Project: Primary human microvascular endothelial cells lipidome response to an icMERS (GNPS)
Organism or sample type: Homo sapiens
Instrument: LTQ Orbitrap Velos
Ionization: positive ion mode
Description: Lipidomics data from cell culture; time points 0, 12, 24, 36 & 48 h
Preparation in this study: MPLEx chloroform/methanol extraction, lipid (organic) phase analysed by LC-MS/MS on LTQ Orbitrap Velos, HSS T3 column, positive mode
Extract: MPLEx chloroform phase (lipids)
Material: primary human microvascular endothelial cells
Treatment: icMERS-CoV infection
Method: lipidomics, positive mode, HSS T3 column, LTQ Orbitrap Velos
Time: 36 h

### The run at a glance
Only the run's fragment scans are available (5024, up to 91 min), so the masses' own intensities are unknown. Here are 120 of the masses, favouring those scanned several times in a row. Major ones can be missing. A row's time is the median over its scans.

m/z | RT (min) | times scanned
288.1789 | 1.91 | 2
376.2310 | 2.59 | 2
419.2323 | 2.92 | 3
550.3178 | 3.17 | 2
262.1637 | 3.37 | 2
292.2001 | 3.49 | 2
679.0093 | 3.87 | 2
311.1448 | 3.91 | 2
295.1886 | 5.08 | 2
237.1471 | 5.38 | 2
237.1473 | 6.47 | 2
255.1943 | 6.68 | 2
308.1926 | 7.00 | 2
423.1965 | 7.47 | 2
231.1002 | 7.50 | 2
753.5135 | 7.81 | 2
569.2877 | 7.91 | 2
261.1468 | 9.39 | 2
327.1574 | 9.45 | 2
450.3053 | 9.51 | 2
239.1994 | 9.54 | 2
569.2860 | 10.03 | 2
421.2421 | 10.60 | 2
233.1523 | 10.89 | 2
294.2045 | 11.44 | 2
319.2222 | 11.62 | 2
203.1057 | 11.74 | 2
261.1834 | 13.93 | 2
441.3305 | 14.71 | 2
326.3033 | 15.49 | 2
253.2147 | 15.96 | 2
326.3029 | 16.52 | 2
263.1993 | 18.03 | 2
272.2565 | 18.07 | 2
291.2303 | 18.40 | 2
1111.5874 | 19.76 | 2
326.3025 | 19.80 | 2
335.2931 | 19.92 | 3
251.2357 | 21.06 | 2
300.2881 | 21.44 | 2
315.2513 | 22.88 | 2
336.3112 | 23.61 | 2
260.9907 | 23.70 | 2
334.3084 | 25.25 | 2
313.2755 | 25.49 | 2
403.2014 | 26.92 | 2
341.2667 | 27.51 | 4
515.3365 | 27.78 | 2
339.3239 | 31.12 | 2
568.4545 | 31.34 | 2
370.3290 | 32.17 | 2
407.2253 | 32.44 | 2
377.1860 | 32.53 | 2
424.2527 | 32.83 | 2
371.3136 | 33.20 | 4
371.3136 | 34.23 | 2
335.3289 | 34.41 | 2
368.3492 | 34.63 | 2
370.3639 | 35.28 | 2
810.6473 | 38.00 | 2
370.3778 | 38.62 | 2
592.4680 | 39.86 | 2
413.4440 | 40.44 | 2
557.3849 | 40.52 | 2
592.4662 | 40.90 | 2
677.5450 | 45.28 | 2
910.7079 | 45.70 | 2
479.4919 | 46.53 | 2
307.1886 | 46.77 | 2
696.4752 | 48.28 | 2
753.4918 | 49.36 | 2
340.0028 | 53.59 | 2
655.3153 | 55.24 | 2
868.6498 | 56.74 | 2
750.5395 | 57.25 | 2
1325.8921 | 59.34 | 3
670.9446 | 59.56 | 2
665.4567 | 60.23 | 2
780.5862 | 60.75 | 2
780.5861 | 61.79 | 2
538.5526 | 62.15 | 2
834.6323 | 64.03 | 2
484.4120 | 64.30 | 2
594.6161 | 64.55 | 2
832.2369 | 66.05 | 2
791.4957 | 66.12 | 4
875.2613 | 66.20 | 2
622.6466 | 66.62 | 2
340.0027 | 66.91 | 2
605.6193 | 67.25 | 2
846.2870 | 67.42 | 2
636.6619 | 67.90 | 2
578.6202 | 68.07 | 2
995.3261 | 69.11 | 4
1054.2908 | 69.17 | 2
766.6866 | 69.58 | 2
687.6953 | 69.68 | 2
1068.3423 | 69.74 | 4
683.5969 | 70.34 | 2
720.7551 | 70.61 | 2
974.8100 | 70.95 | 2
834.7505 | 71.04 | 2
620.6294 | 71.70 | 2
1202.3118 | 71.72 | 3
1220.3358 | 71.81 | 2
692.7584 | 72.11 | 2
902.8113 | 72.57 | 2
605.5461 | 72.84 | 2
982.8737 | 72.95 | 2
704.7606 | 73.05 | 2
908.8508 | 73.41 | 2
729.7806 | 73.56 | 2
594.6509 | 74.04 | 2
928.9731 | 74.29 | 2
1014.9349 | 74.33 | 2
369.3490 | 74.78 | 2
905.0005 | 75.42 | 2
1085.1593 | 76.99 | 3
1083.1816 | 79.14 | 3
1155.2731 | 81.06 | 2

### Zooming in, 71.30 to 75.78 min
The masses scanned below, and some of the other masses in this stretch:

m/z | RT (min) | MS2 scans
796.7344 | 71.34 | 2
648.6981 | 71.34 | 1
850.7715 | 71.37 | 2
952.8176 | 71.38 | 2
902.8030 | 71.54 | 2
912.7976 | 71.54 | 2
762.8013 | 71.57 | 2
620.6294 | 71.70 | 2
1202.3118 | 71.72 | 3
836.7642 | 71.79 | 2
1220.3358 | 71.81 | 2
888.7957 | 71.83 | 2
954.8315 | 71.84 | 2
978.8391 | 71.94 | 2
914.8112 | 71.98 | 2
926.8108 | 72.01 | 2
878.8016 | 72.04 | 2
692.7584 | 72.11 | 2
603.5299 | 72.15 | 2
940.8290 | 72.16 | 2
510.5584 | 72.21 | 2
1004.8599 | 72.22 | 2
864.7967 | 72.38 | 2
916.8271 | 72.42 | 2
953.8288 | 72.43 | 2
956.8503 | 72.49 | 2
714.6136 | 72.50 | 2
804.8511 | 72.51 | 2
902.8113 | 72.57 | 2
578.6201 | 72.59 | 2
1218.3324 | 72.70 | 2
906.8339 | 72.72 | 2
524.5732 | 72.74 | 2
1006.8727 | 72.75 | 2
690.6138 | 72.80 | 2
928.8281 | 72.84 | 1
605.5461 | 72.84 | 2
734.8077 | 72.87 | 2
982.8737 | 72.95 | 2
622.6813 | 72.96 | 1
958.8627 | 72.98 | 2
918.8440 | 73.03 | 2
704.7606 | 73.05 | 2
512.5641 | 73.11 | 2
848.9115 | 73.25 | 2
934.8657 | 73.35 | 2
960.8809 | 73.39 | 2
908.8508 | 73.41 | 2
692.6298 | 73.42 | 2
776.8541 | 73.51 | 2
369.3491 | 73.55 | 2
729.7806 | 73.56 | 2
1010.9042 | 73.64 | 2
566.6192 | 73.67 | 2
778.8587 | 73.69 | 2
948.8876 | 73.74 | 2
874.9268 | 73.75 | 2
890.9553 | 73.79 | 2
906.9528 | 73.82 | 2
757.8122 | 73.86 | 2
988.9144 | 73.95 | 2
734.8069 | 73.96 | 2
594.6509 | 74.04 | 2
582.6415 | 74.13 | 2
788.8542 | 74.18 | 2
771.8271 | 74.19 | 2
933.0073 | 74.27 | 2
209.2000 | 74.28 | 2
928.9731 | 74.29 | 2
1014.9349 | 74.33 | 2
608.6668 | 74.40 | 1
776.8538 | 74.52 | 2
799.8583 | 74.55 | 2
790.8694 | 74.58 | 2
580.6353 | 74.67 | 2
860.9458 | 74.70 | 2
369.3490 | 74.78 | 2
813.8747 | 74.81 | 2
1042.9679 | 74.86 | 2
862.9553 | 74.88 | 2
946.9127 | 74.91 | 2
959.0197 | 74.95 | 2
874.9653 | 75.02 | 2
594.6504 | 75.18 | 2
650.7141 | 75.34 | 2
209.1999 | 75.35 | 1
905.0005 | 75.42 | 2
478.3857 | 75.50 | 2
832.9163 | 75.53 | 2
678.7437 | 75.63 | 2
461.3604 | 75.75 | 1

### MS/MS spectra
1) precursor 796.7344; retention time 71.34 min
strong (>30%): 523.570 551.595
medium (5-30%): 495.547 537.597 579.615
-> Tentative composition C49H98NO6+. A better scan would help confirm this.

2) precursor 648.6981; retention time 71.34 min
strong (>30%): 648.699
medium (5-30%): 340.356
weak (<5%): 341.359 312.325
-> [M+H]+ of C44H89NO; a weak lead is N-docosyldocosanamide, CCCCCCCCCCCCCCCCCCCCCCNC(=O)CCCCCCCCCCCCCCCCCCCCC or something close to it.
Assigned peaks: 312.325 = C20H42NO+; 340.356 = C22H46NO+; 648.699 = C44H90NO+ precursor

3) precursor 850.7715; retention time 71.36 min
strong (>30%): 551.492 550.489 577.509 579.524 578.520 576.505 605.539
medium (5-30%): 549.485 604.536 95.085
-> Tentative composition C53H102NO6+. The selected precursor is its M+2 isotope peak.

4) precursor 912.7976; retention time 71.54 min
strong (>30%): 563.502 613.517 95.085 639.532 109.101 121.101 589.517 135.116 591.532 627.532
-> Lipid: TG 55:5 (C58H102O6, [M+NH4]+).
Assigned peaks: 95.085 = C7H11+; 109.101 = C8H13+; 121.101 = C9H13+; 135.116 = C10H15+; 563.502 = C36H67O4+; 589.517 = C38H69O4+; 591.532 = C38H71O4+; 613.517 = C40H69O4+; 627.532 = C41H71O4+; 639.532 = C42H71O4+

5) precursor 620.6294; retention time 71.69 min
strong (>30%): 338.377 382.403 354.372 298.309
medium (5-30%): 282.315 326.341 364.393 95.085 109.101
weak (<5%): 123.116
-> The ion is C41H82NO2+.
Assigned peaks: 95.085 = C7H11+; 109.101 = C8H13+; 282.315 = C19H40N+; 298.309 = C19H40NO+; 326.341 = C21H44NO+; 338.377 = C23H48N+; 354.372 = C23H48NO+; 364.393 = C25H50N+; 382.403 = C25H52NO+

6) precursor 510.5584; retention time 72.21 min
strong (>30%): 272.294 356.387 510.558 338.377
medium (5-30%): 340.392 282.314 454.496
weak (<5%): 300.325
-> C34H72NO+; most likely C34H72NO as [M]+. No structure assigned.
Chance of each structure for C34H72NO [M]+: CCCCCCCCCCCCCCCCC[N+](CCO)(CCCC)CCCCCCCCCCC (in silico) 14%; not listed 86%
Assigned peaks: 272.294 = C17H38NO+; 282.314 = C19H40N+; 338.377 = C23H48N+; 340.392 = C23H50N+; 356.387 = C23H50NO+; 454.496 = C30H64NO+ (loss of C4H8); 510.558 = C34H72NO+ precursor

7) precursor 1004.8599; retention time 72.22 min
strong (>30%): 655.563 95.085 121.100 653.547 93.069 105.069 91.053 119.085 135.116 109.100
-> triacylglycerol; TG 62:8; C65H110O6; [M+NH4]+.
Assigned peaks: 91.053 = C7H7+; 93.069 = C7H9+; 95.085 = C7H11+; 105.069 = C8H9+; 109.100 = C8H13+; 119.085 = C9H11+; 121.100 = C9H13+; 135.116 = C10H15+; 653.547 = C43H73O4+; 655.563 = C43H75O4+

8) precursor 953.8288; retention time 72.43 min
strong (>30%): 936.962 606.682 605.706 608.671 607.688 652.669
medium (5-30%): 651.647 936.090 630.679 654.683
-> Tentative composition C61H110NO6+. The selected precursor is its M+1 isotope peak.

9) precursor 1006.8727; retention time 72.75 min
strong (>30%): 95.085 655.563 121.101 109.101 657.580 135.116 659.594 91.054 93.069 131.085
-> Lipid: TG 62:7 (C65H112O6, [M+NH4]+).
Assigned peaks: 91.054 = C7H7+; 93.069 = C7H9+; 95.085 = C7H11+; 109.101 = C8H13+; 121.101 = C9H13+; 131.085 = C10H11+; 135.116 = C10H15+; 655.563 = C43H75O4+; 657.580 = C43H77O4+; 659.594 = C43H79O4+

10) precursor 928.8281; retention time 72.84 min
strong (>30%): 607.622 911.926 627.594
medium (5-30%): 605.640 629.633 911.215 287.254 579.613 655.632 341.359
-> The ion is C59H110NO6+. Likely class: Glycerolipids.
Assigned peaks: 627.594 = C42H77NO2+•

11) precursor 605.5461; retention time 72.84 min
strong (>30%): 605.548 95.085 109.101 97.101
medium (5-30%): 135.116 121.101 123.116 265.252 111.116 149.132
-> The ion is C39H73O4+. Likely class: Glycerolipids.
Assigned peaks: 95.085 = C7H11+; 97.101 = C7H13+; 109.101 = C8H13+; 111.116 = C8H15+; 121.101 = C9H13+; 123.116 = C9H15+; 135.116 = C10H15+; 149.132 = C11H17+; 265.252 = C18H33O+; 605.548 = C39H73O4+ precursor

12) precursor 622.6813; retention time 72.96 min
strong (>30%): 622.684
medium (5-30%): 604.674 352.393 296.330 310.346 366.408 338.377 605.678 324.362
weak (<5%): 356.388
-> C42H88NO+; most likely C42H87NO as [M+H]+. No structure assigned.
Assigned peaks: 296.330 = C20H42N+; 310.346 = C21H44N+; 324.362 = C22H46N+; 338.377 = C23H48N+; 352.393 = C24H50N+; 356.388 = C23H50NO+; 366.408 = C25H52N+; 604.674 = C42H86N+ (loss of H2O); 622.684 = C42H88NO+ precursor

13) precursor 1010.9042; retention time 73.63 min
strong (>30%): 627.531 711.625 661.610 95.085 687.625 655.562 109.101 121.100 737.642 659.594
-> triacylglycerol; TG 62:5; C65H116O6; [M+NH4]+.
Assigned peaks: 95.085 = C7H11+; 109.101 = C8H13+; 121.100 = C9H13+; 627.531 = C41H71O4+; 655.562 = C43H75O4+; 659.594 = C43H79O4+; 661.610 = C43H81O4+; 687.625 = C45H83O4+; 711.625 = C47H83O4+; 737.642 = C49H85O4+

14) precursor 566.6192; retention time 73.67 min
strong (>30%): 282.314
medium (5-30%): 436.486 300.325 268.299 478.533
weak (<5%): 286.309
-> The ion is C38H80NO+. Likely class: Organonitrogen compounds.
Assigned peaks: 268.299 = C18H38N+; 282.314 = C19H40N+; 286.309 = C18H40NO+; 300.325 = C19H42NO+; 436.486 = C30H62N+; 478.533 = C33H68N+ (loss of C5H12O)

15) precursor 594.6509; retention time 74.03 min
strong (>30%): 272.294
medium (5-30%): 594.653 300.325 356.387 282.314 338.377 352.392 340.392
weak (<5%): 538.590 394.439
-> The ion is C40H84NO+. Likely class: Organonitrogen compounds.
Assigned peaks: 272.294 = C17H38NO+; 282.314 = C19H40N+; 300.325 = C19H42NO+; 338.377 = C23H48N+; 340.392 = C23H50N+; 352.392 = C24H50N+; 356.387 = C23H50NO+; 538.590 = C36H76NO+ (loss of C4H8); 594.653 = C40H84NO+ precursor

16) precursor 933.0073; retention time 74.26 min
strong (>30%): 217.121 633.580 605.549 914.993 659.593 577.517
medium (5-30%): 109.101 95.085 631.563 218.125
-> By mass alone: 109.101 C8H13+, 95.085 C7H11+.

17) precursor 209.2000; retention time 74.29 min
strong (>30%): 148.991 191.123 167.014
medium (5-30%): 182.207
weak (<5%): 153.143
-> The ion is C13H25N2+. A better scan would help confirm this. Some main peaks are unassigned, so the spectrum may be mixed.

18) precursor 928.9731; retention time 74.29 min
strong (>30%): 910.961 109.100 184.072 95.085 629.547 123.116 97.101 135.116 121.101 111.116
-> Neutral losses: H2O to 910.961. By mass alone: 135.116 C10H15+, 123.116 C9H15+, 121.101 C9H13+, 111.116 C8H15+, 109.100 C8H13+, 97.101 C7H13+, 95.085 C7H11+.

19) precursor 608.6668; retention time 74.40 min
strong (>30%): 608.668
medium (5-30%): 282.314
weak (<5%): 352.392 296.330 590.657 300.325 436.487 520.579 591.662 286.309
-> Tentative composition C41H86NO+. A better scan would help confirm this.
Assigned peaks: 282.314 = C19H40N+; 286.309 = C18H40NO+; 296.330 = C20H42N+; 300.325 = C19H42NO+; 352.392 = C24H50N+; 436.487 = C30H62N+; 520.579 = C36H74N+ (loss of C5H12O); 590.657 = C41H84N+ (loss of H2O); 608.668 = C41H86NO+ precursor

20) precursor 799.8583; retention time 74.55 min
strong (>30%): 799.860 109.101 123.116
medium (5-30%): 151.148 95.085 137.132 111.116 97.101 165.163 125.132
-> By mass alone: 165.163 C12H21+, 151.148 C11H19+, 137.132 C10H17+, 125.132 C9H17+, 123.116 C9H15+, 111.116 C8H15+, 109.101 C8H13+, 97.101 C7H13+, 95.085 C7H11+.

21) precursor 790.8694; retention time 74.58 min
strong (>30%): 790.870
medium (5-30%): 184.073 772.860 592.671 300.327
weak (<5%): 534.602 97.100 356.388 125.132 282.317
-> Neutral losses: H2O to 772.860. By mass alone: 125.132 C9H17+, 97.100 C7H13+.

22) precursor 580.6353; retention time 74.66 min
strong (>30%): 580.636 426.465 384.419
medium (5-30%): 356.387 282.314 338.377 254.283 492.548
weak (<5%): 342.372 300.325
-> The ion is C39H82NO+. Likely class: Organonitrogen compounds.
Assigned peaks: 254.283 = C17H36N+; 282.314 = C19H40N+; 338.377 = C23H48N+; 342.372 = C22H48NO+; 356.387 = C23H50NO+; 384.419 = C25H54NO+; 426.465 = C28H60NO+; 492.548 = C34H70N+ (loss of C5H12O); 580.636 = C39H82NO+ precursor

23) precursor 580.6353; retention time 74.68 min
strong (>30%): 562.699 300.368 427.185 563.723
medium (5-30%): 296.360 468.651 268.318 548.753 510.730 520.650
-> The ion is C39H82NO+. A better scan would help confirm this.

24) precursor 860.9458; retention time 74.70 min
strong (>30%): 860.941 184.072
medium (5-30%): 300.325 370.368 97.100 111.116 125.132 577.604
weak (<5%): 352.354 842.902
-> By mass alone: 125.132 C9H17+, 111.116 C8H15+, 97.100 C7H13+.

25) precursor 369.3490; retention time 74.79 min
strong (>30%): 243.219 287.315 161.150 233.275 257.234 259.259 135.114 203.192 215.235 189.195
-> The ion is C27H45+. A better scan would help confirm this. Some main peaks are unassigned, so the spectrum may be mixed.

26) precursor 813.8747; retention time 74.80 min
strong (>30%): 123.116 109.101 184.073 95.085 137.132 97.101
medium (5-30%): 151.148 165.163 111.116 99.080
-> By mass alone: 165.163 C12H21+, 151.148 C11H19+, 137.132 C10H17+, 123.116 C9H15+, 111.116 C8H15+, 109.101 C8H13+, 99.080 C6H11O+, 97.101 C7H13+, 95.085 C7H11+.

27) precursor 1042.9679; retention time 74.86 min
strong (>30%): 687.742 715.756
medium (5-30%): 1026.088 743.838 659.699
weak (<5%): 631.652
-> Tentative composition C67H128NO6+.

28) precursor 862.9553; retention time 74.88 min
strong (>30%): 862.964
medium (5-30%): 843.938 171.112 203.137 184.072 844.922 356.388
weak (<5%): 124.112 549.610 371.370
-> By mass alone: 124.112 C8H14N+.

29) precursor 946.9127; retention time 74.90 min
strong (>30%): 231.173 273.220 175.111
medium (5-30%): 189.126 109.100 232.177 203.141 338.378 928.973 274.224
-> Tentative composition C61H120NO5+.
Assigned peaks: 109.100 = C8H13+; 175.111 = C12H15O+; 189.126 = C13H17O+; 203.141 = C14H19O+; 231.173 = C16H23O+; 273.220 = C19H29O+; 338.378 = C23H48N+

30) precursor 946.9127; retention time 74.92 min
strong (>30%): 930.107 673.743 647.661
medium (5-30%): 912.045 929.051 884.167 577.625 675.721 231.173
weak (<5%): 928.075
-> Tentative composition C61H120NO5+. A better scan would help confirm this.

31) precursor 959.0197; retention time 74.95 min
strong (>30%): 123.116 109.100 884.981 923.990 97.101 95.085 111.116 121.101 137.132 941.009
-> Neutral losses: H2O to 941.009. By mass alone: 137.132 C10H17+, 123.116 C9H15+, 121.101 C9H13+, 111.116 C8H15+, 109.100 C8H13+, 97.101 C7H13+, 95.085 C7H11+.

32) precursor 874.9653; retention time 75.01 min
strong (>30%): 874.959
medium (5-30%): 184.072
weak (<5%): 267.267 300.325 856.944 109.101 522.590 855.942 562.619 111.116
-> By mass alone: 111.116 C8H15+, 109.101 C8H13+.

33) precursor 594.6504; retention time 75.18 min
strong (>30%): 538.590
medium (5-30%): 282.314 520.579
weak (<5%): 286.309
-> Tentative composition C40H84NO+. Likely class: Organonitrogen compounds.
Chance of each structure for C40H83NO [M+H]+: CCCCCCCCCCCCCCCCCC[N+]([O-])(CCCCCCCCCCCCCCCCCC)C(C)(C)C (in silico) 5%; N-butyl-N-octadecyloctadecan-1-amine oxide, CCCCCCCCCCCCCCCCCC[N+]([O-])(CCCC)CCCCCCCCCCCCCCCCCC 5%; not listed 90%
Assigned peaks: 282.314 = C19H40N+; 286.309 = C18H40NO+; 520.579 = C36H74N+ (loss of C4H10O); 538.590 = C36H76NO+ (loss of C4H8)

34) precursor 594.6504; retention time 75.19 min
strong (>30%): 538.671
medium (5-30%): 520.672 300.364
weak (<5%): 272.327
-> Tentative composition C40H84NO+. A better scan would help confirm this.

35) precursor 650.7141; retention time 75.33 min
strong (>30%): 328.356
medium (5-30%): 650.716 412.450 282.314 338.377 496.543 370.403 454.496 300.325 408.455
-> Tentative composition C44H92NO+.
Assigned peaks: 282.314 = C19H40N+; 300.325 = C19H42NO+; 328.356 = C21H46NO+; 338.377 = C23H48N+; 370.403 = C24H52NO+; 408.455 = C28H58N+; 412.450 = C27H58NO+; 454.496 = C30H64NO+; 496.543 = C33H70NO+; 650.716 = C44H92NO+ precursor

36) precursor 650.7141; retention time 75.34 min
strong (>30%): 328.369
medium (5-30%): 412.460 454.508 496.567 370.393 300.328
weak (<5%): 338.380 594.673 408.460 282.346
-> The ion is C44H92NO+. A better scan would help confirm this. Some main peaks are unassigned, so the spectrum may be mixed.

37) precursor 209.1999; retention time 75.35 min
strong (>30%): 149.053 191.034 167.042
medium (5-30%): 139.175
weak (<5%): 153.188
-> The ion is C13H25N2+. A better scan would help confirm this. Some main peaks are unassigned, so the spectrum may be mixed.

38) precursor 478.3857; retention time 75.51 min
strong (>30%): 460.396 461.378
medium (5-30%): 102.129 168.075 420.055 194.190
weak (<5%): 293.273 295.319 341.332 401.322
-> Tentative composition C29H52NO4+. A better scan would help confirm this. Some main peaks are unassigned, so the spectrum may be mixed.

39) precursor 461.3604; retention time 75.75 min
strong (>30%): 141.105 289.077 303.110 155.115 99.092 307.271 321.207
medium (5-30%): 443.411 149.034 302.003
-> The ion is C29H49O4+. A better scan would help confirm this. Some main peaks are unassigned, so the spectrum may be mixed.

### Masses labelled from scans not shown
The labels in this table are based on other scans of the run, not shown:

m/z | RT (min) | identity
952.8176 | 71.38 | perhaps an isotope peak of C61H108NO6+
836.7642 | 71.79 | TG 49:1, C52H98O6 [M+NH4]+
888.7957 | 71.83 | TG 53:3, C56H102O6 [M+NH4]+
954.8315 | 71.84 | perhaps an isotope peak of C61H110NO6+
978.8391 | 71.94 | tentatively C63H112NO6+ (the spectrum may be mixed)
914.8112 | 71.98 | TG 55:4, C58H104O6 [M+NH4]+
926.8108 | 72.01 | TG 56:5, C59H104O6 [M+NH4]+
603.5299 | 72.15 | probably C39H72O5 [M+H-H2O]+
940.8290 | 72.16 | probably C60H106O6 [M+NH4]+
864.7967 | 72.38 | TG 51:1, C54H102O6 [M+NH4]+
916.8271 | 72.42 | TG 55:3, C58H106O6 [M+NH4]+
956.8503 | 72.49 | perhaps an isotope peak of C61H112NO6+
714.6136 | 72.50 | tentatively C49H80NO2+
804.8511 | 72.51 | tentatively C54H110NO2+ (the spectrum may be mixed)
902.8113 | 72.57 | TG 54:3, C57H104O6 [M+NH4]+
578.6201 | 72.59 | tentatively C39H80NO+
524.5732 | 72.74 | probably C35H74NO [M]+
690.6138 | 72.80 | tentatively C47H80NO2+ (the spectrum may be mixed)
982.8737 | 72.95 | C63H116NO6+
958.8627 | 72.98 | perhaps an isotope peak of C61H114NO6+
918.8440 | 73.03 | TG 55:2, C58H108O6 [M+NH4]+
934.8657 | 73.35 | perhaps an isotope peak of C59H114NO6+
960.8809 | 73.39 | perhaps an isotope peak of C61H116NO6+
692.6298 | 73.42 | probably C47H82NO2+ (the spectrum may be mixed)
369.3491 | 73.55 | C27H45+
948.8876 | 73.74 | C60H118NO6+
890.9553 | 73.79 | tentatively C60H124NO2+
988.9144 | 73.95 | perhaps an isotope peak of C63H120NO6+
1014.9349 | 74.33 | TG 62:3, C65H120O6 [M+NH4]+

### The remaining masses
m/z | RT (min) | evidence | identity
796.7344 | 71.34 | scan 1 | tentatively C49H98NO6+
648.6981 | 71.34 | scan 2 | tentatively N-docosyldocosanamide or an isomer, C44H89NO [M+H]+
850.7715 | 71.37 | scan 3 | perhaps an isotope peak of C53H102NO6+
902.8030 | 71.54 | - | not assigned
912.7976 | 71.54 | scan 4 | TG 55:5, C58H102O6 [M+NH4]+
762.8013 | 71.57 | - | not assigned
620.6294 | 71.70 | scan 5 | C41H82NO2+
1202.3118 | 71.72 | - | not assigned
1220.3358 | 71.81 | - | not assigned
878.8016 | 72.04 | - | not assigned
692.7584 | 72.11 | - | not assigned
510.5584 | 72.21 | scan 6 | probably C34H72NO [M]+
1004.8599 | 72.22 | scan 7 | TG 62:8, C65H110O6 [M+NH4]+
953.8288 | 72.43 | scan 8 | perhaps an isotope peak of C61H110NO6+
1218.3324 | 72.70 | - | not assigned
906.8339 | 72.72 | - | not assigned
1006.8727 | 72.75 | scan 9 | TG 62:7, C65H112O6 [M+NH4]+
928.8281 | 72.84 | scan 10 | C59H110NO6+
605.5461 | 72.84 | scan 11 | C39H73O4+
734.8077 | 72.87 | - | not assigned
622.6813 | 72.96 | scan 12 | probably C42H87NO [M+H]+
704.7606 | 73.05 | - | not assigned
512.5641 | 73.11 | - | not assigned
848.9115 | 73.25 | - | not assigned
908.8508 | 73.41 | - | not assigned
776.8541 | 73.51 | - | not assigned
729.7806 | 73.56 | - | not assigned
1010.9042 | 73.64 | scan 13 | TG 62:5, C65H116O6 [M+NH4]+
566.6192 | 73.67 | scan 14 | C38H80NO+
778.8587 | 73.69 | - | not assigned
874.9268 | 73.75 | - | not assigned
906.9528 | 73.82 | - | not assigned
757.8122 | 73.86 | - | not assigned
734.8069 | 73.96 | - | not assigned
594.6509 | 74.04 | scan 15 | C40H84NO+
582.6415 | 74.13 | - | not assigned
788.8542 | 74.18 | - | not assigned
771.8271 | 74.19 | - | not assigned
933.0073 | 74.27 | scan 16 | not assigned
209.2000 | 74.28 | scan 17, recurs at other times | probably C13H25N2+ (the spectrum may be mixed) (perhaps background, or a peak's tail)
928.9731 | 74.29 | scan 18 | not assigned
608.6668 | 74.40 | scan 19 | tentatively C41H86NO+
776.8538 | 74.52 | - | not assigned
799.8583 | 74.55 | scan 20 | not assigned
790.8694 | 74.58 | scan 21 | not assigned
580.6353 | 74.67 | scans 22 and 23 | C39H82NO+
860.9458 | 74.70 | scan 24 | not assigned
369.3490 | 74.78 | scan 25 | probably C27H45+ (the spectrum may be mixed)
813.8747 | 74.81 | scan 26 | not assigned
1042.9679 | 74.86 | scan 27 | tentatively C67H128NO6+
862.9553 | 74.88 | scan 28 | not assigned
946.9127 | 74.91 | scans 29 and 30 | tentatively C61H120NO5+
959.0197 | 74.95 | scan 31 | not assigned
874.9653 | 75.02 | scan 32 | not assigned
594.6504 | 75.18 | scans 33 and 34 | tentatively C40H84NO+
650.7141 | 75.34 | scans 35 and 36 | tentatively C44H92NO+
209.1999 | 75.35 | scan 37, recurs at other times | probably C13H25N2+ (the spectrum may be mixed) (perhaps background, or a peak's tail)
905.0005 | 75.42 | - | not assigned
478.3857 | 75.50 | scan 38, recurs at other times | tentatively C29H52NO4+ (the spectrum may be mixed) (perhaps background, or a peak's tail)
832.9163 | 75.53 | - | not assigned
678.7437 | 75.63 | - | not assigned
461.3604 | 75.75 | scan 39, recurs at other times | probably C29H49O4+ (the spectrum may be mixed) (perhaps background, or a peak's tail)